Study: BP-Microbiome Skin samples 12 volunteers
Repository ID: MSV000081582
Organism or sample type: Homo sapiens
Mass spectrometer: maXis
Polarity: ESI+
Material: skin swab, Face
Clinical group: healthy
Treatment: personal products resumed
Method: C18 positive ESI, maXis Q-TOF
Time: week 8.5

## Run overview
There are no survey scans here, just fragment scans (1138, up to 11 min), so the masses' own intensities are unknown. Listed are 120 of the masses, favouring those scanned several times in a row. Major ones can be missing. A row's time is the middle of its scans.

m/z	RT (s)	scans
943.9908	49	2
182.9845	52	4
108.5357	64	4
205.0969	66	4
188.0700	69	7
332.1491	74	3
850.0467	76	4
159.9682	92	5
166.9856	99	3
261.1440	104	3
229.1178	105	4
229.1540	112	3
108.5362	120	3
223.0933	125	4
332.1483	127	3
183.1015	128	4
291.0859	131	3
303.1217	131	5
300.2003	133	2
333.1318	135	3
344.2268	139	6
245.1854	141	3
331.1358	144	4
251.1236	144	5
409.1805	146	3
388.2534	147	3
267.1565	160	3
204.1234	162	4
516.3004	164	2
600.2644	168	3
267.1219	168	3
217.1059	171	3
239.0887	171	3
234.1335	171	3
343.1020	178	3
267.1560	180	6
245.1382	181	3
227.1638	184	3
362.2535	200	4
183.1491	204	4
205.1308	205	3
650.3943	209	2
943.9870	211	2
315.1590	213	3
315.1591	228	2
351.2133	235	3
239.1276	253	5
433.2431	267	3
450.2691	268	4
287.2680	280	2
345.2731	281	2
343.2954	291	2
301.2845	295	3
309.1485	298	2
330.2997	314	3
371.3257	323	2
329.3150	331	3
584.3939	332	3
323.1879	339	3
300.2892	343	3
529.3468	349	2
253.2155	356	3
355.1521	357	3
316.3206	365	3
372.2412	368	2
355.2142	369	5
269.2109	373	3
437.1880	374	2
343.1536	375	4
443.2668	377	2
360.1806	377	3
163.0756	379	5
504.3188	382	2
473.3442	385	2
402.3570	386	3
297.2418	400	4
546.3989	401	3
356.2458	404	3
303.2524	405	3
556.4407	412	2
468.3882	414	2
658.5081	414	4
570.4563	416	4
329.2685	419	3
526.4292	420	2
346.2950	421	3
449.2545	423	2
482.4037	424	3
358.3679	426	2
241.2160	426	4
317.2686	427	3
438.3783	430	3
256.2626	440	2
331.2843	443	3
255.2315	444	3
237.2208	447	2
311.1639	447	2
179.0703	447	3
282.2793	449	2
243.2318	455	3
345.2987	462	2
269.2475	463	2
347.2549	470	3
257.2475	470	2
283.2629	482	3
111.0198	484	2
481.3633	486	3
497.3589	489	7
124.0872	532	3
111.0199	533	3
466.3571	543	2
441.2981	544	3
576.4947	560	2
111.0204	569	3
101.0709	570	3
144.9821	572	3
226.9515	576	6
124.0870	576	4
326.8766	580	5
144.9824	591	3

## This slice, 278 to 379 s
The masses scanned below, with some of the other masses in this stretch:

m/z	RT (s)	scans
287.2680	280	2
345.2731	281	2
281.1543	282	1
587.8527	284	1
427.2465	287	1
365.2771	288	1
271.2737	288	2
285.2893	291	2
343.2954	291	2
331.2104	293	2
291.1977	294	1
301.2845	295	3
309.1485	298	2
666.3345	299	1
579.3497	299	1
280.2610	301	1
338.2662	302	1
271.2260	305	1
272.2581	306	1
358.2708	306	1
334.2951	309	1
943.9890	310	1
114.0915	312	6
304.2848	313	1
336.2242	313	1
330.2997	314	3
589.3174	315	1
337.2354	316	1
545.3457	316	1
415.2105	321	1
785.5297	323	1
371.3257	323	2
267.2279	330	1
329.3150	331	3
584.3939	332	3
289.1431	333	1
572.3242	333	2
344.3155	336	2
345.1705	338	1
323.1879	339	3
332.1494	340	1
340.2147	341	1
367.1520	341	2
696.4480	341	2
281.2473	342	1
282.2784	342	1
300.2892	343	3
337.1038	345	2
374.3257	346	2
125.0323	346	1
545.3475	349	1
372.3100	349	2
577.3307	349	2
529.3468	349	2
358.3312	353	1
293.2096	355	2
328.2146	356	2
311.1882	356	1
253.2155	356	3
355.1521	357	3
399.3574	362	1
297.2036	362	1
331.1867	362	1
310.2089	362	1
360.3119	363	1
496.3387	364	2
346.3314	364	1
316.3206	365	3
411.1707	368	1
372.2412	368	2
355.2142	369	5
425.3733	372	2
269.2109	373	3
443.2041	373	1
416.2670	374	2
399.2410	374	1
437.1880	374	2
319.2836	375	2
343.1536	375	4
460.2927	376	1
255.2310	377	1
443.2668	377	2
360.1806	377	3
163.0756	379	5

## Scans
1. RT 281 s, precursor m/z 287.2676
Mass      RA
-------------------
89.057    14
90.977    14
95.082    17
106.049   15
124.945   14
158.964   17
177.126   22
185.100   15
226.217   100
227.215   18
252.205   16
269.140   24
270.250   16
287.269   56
Tentative composition C16H35N2O2+. This scan alone may not settle the call. Some main peaks are unassigned, so the spectrum may be mixed.

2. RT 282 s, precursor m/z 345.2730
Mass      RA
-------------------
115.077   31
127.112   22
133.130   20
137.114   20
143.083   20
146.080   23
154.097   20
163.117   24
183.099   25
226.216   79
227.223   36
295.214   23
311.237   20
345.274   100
Tentative composition C18H37N2O4+. This scan alone may not settle the call.

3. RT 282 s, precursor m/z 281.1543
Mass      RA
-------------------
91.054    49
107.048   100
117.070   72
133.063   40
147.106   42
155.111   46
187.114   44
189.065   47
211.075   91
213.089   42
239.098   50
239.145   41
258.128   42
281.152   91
Tentative composition C19H21O2+. Some main peaks are unassigned, so the spectrum may be mixed.

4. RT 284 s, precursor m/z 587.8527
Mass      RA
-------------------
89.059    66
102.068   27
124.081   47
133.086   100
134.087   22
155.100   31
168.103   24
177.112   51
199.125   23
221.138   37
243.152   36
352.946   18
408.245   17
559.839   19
Low-mass fragments fit 89.059 C4H9O2+. Commonly read as 89.059 (polyethylene glycol unit), though other structures fit. No formula scored well. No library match.

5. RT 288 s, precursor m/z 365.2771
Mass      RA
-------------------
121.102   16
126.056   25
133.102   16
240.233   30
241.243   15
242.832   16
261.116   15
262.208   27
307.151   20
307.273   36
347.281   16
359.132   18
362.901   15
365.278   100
Tentatively Lauramidopropyl betaine, CCCCCCCCCCCC(=O)NCCC[N+](C)(C)CC(=O)[O-] or a related isomer (C19H38N2O3, [M+Na]+).

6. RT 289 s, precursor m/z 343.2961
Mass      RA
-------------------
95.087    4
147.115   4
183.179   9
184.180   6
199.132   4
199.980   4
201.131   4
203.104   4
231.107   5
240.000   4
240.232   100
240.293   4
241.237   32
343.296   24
Elutes with scan 5, and together they fit one molecule, C19H38N2O3, as [M+Na]+ there and [M+H]+ here. That would make the ion C19H39N2O3+.
Annotated peaks:
- 199.132: C11H19O3+
- 240.232: C15H30NO+
- 343.296: C19H39N2O3+ precursor

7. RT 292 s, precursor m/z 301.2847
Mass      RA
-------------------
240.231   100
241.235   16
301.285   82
Ion C17H37N2O2+, likely [M+H]+ of C17H36N2O2; structure open. This scan alone may not settle the call. Confidence 0.78.
Possible structures (probability):
- 23% lauramidopropyl dimethylamine oxide, CCCCCCCCCCCC(=O)NCCC[N+](C)(C)[O-] as [M+H]+
- 6% N-[3-(2-aminoethoxy)propyl]dodecanamide, CCCCCCCCCCCC(=O)NCCCOCCN as [M+H]+
- 5% 3-(dodecanoylamino)propyl-hydroxy-dimethylazanium, CCCCCCCCCCCC(=O)NCCC[N+](C)(C)O as [M]+
- 4% N-[3-(1-hydroxyethylamino)propyl]dodecanamide, CCCCCCCCCCCC(=O)NCCCNC(C)O as [M+H]+
- 4% N-[3-(2-hydroxyethylamino)propyl]dodecanamide, CCCCCCCCCCCC(=O)NCCCNCCO as [M+H]+
- 58% not listed
Annotated peaks:
- 240.231: C15H30NO+
- 301.285: C17H37N2O2+ precursor

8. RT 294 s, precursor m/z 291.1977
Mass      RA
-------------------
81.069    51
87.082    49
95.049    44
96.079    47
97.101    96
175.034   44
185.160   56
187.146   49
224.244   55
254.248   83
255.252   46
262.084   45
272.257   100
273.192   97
Tentative composition C18H27O3+. This spectrum alone may not be enough to confirm it. Some main peaks are unassigned, so the spectrum may be mixed.

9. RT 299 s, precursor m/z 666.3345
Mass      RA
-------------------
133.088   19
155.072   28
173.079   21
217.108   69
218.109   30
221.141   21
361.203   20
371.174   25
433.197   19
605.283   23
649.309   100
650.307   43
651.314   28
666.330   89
The ion is C30H52NO15+. Confidence 0.94. Likely class: Carboxylic acids and derivatives. This scan alone may not settle the call.
Annotated peaks:
- 173.079: C8H13O4+
- 217.108: C10H17O5+
- 605.283: C28H45O14+
- 649.309: C30H49O15+
- 650.307: C29H48NO15+
- 666.330: C30H52NO15+ precursor

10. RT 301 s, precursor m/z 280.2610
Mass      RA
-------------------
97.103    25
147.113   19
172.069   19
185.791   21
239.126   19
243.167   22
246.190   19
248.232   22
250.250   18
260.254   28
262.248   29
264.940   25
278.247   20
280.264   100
Tentative composition C18H34NO+. This scan alone may not settle the call. Some main peaks are unassigned, so the spectrum may be mixed.

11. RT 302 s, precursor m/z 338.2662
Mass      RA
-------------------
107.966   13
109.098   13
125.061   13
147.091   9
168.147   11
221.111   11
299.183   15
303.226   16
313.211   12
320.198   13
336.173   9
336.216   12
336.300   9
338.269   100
Tentative composition C18H37NNaO3+. This ion alone may not settle the call.

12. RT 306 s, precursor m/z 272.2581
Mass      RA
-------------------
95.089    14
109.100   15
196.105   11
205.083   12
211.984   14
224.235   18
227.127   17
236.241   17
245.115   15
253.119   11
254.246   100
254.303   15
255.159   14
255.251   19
The ion is C16H34NO2+.

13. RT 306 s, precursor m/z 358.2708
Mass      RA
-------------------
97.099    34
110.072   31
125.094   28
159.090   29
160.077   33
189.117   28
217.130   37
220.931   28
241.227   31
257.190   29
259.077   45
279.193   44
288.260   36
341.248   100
Tentative composition C18H36N3O4+. This scan alone may not settle the call.

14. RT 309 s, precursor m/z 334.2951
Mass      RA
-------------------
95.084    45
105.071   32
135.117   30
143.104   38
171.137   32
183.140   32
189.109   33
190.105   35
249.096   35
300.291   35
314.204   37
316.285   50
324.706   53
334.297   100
Tentative composition C18H40NO4+. This ion alone may not settle the call. Some main peaks are unassigned, so the spectrum may be mixed.

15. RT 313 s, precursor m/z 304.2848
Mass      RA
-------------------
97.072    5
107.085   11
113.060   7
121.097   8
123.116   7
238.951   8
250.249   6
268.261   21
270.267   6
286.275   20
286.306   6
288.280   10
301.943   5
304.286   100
Tentative composition C17H38NO3+.

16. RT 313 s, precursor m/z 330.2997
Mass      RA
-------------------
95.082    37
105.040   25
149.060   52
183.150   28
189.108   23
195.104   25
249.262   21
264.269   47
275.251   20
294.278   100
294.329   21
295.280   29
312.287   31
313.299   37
Tentative composition C19H40NO3+. Some main peaks are unassigned, so the spectrum may be mixed.

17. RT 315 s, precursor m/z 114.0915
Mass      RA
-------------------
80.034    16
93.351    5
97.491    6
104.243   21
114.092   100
The ion is C6H12NO+. This scan alone may not settle the call.

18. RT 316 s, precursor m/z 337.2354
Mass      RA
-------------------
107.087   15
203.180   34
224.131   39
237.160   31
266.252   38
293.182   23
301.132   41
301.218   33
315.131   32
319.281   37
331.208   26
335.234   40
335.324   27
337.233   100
Tentative composition C18H34NaO4+. This ion alone may not settle the call.

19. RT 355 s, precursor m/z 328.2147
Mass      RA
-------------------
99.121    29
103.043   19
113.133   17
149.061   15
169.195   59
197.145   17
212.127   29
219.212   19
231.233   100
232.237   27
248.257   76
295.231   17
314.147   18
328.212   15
Precursor loses SO3 to 248.257. Low-mass fragments fit 169.195 C12H25+, 113.133 C8H17+. No formula scored well. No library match.

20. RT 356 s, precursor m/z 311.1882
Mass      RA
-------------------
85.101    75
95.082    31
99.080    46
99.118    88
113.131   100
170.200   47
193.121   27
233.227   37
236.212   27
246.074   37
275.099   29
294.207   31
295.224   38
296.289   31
Tentatively C12-ae1s (tentative), CCCCCCCCCCCCOCCOS(=O)(=O)O or a related isomer (C14H30O5S, [M+H]+).

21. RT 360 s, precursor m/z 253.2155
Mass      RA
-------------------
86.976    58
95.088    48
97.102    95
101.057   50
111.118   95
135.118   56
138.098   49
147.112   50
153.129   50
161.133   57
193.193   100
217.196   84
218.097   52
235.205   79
Tentative composition C16H29O2+. Some main peaks are unassigned, so the spectrum may be mixed.

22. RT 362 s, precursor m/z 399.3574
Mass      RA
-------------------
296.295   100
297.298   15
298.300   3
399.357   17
Likely pendecamaine, CCCCCCCCCCCCCCCC(=O)NCCC[N+](C)(C)CC(=O)[O-] or a close isomer (C23H46N2O3, [M+H]+). Confidence 0.77. Likely class: Carboxylic acids and derivatives.
Annotated peaks:
- 296.295: C19H38NO+
- 399.357: C23H47N2O3+ precursor

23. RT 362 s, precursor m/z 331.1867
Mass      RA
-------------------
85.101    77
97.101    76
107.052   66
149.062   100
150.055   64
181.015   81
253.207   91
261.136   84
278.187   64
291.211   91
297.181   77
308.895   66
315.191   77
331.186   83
Tentative composition C18H28NaO4+. This ion alone may not settle the call. Some main peaks are unassigned, so the spectrum may be mixed.

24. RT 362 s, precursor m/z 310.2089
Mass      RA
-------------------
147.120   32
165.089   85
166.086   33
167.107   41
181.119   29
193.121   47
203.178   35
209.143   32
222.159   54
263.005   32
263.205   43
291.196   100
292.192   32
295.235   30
Tentative composition C18H29O4+. The selected precursor is its M+1 isotope peak.

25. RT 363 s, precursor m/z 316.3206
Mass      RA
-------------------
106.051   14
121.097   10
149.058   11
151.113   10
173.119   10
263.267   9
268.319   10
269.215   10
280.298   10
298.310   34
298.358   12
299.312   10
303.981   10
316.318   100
Tentative composition C19H42NO2+.

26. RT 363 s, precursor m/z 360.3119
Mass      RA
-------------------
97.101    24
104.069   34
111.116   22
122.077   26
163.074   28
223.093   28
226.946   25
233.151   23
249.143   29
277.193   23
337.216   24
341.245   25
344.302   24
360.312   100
Low-mass fragments fit 111.116 C8H15+, 97.101 C7H13+. No formula scored well. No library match.

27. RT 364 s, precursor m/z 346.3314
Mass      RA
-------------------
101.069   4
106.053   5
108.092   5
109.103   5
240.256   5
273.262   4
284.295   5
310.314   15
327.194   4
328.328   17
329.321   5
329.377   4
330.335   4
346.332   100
Tentative composition C20H44NO3+. This scan alone may not settle the call.

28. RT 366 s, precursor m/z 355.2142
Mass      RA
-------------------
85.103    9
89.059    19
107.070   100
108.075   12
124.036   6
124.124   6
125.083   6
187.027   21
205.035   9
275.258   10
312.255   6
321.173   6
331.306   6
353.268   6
Likely 2-(2-dodecoxyethoxy)ethyl hydrogen sulfate, CCCCCCCCCCCCOCCOCCOS(=O)(=O)O or a close isomer (C16H34O6S, [M+H]+). Confidence 0.71. Likely class: Organic sulfuric acids and derivatives. This scan alone may not settle the call.
Annotated peaks:
- 89.059: C4H9O2+
- 107.070: C4H11O3+
- 187.027: C4H11O6S+
- 275.258: C16H35O3+
- 321.173: C15H29O5S+

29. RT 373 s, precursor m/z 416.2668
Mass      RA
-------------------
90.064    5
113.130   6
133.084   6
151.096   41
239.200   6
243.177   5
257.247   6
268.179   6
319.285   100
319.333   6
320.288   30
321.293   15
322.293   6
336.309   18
Tentative composition C18H42NO7S+. This ion alone may not settle the call. Confidence 0.70.
Annotated peaks:
- 151.096: C6H15O4+
- 239.200: C15H27O2+
- 257.247: C16H33O2+
- 319.285: C18H39O4+

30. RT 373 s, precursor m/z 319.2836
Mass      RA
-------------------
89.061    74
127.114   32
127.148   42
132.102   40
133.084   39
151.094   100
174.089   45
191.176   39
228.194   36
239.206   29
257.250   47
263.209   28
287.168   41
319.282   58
Tentative composition C18H39O4+. Some main peaks are unassigned, so the spectrum may be mixed.

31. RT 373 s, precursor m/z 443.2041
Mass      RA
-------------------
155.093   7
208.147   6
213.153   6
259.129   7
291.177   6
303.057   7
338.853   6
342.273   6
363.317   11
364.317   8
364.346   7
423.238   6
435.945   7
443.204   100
Tentative composition C23H32NaO7+.

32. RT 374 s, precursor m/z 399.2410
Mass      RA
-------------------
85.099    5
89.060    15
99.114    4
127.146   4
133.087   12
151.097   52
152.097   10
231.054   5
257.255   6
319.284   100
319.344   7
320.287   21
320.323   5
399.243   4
Tentative composition C18H39O7S+. This ion alone may not settle the call. Confidence 0.90.
Annotated peaks:
- 89.060: C4H9O2+
- 133.087: C6H13O3+
- 151.097: C6H15O4+
- 231.054: C6H15O7S+
- 319.284: C18H39O4+
- 399.243: C18H39O7S+ precursor

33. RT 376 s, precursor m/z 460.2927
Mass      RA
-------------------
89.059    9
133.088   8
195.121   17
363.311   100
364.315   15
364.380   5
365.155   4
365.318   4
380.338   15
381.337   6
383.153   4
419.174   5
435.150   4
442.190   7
Tentatively CCCCCCCCCCCCOCCOCCOCCOCCOS(=O)(=O)O or a related isomer (C20H42O8S, [M+NH4]+). Confidence 0.61. Likely class: Organic sulfuric acids and derivatives.
Annotated peaks:
- 89.059: C4H9O2+
- 363.311: C20H43O5+

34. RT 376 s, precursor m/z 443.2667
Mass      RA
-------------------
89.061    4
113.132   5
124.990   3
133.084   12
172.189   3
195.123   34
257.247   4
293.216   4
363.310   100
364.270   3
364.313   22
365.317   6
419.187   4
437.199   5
Tentatively CCCCCCCCCCCCOCCOCCOCCOCCOS(=O)(=O)O or a related isomer (C20H42O8S, [M+H]+). This scan alone may not settle the call. Confidence 0.53.
Annotated peaks:
- 113.132: C8H17+
- 195.123: C8H19O5+
- 257.247: C16H33O2+
- 363.310: C20H43O5+

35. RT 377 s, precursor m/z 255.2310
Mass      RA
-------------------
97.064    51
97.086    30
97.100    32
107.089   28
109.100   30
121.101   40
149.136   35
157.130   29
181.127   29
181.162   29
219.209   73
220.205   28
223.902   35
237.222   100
The ion is C16H31O2+. Some main peaks are unassigned, so the spectrum may be mixed.

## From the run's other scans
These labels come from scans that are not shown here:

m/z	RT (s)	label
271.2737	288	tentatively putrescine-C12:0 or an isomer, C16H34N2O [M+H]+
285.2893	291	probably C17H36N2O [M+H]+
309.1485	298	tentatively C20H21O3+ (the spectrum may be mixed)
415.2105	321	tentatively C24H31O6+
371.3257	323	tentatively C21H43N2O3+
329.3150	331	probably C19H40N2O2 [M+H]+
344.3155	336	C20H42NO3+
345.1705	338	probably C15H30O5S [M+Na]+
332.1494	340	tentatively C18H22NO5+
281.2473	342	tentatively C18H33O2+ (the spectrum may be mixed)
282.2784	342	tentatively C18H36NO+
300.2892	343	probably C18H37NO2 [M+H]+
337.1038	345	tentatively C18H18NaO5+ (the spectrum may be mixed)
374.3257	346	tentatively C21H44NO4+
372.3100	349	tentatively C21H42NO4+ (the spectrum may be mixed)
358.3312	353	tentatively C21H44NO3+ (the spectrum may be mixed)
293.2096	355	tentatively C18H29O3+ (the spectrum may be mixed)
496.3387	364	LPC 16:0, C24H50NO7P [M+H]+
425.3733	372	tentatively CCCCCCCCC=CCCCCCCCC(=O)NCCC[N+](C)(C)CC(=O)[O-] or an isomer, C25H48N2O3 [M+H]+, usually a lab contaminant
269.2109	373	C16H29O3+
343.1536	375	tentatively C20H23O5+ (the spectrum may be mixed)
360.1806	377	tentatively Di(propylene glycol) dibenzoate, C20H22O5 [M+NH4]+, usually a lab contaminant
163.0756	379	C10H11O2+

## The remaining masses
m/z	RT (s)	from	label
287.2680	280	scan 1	tentatively C16H35N2O2+ (the spectrum may be mixed)
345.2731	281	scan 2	tentatively C18H37N2O4+
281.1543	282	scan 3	tentatively C19H21O2+ (the spectrum may be mixed)
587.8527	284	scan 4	no label
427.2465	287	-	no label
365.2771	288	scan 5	tentatively Lauramidopropyl betaine or an isomer, C19H38N2O3 [M+Na]+, usually a lab contaminant
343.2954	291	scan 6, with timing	probably [M+H]+ of the molecule that gives 365.2771 (tentatively Lauramidopropyl betaine or an isomer), usually a lab contaminant
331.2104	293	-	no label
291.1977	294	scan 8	tentatively C18H27O3+ (the spectrum may be mixed)
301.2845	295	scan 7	probably C17H36N2O2 [M+H]+
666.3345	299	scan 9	probably C30H52NO15+
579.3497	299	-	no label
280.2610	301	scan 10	tentatively C18H34NO+ (the spectrum may be mixed)
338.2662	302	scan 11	tentatively C18H37NNaO3+
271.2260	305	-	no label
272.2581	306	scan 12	probably C16H34NO2+
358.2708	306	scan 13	tentatively C18H36N3O4+
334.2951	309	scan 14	tentatively C18H40NO4+ (the spectrum may be mixed)
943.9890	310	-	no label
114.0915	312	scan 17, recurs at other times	probably C6H12NO+ (perhaps background, or a peak's tail)
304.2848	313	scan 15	tentatively C17H38NO3+
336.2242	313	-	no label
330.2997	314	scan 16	tentatively C19H40NO3+ (the spectrum may be mixed)
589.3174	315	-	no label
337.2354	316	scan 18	tentatively C18H34NaO4+
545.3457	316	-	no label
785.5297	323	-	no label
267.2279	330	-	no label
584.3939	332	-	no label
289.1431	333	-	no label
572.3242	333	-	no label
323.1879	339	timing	probably [M+H]+ of the molecule that gives 345.1705 (C15H30O5S)
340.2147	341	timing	probably [M+NH4]+ of the molecule that gives 345.1705 (C15H30O5S)
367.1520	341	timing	probably [M+2Na-H]+ of the molecule that gives 345.1705 (C15H30O5S)
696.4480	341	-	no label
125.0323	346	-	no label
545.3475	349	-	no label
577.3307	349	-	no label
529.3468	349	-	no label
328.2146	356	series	likely an ethoxylated polymer, in a series with steps of C2H4O
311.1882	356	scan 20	tentatively C12-ae1s (tentative) or an isomer, C14H30O5S [M+H]+, usually a lab contaminant
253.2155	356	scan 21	tentatively C16H29O2+ (the spectrum may be mixed)
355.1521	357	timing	probably [M+2Na-H]+ of the molecule that gives 311.1882 (tentatively C12-ae1s (tentative) or an isomer), usually a lab contaminant
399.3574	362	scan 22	likely pendecamaine or an isomer, C23H46N2O3 [M+H]+, usually a lab contaminant
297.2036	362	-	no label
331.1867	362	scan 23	tentatively C18H28NaO4+ (the spectrum may be mixed)
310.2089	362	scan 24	perhaps an isotope peak of C18H29O4+
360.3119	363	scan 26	no label
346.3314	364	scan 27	tentatively C20H44NO3+
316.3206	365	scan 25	tentatively C19H42NO2+
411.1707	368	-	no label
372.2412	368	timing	probably [M+NH4]+ of the molecule that gives 355.2142 (likely 2-(2-dodecoxyethoxy)ethyl hydrogen sulfate or an isomer), usually a lab contaminant
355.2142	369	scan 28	likely 2-(2-dodecoxyethoxy)ethyl hydrogen sulfate or an isomer, C16H34O6S [M+H]+, usually a lab contaminant
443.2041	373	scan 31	tentatively C23H32NaO7+
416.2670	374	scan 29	tentatively C18H42NO7S+, in a PEG-type series, so probably a contaminant
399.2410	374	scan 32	tentatively C18H39O7S+, in a PEG-type series, so probably a contaminant
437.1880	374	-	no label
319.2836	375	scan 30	tentatively C18H39O4+ (the spectrum may be mixed)
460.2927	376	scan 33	tentatively CCCCCCCCCCCCOCCOCCOCCOCCOS(=O)(=O)O or an isomer, C20H42O8S [M+NH4]+, usually a lab contaminant
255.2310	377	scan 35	probably C16H31O2+ (the spectrum may be mixed)
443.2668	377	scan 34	tentatively CCCCCCCCCCCCOCCOCCOCCOCCOS(=O)(=O)O or an isomer, C20H42O8S [M+H]+, usually a lab contaminant

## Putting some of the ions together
- At 288 s, 2 masses probably come from one molecule, tentatively Lauramidopropyl betaine or an isomer (C19H38N2O3), usually a lab contaminant: 365.2771 [M+Na]+ and 343.2954 [M+H]+.
- At 338 s, 4 masses probably come from one molecule, C15H30O5S: 345.1705 [M+Na]+, 323.1879 [M+H]+, 340.2147 [M+NH4]+ and 367.1520 [M+2Na-H]+.
- At 356 s, 2 masses probably come from one molecule, tentatively C12-ae1s (tentative) or an isomer (C14H30O5S), usually a lab contaminant: 311.1882 [M+H]+ and 355.1521 [M+2Na-H]+.
- At 369 s, 2 masses probably come from one molecule, likely 2-(2-dodecoxyethoxy)ethyl hydrogen sulfate or an isomer (C16H34O6S), usually a lab contaminant: 355.2142 [M+H]+ and 372.2412 [M+NH4]+.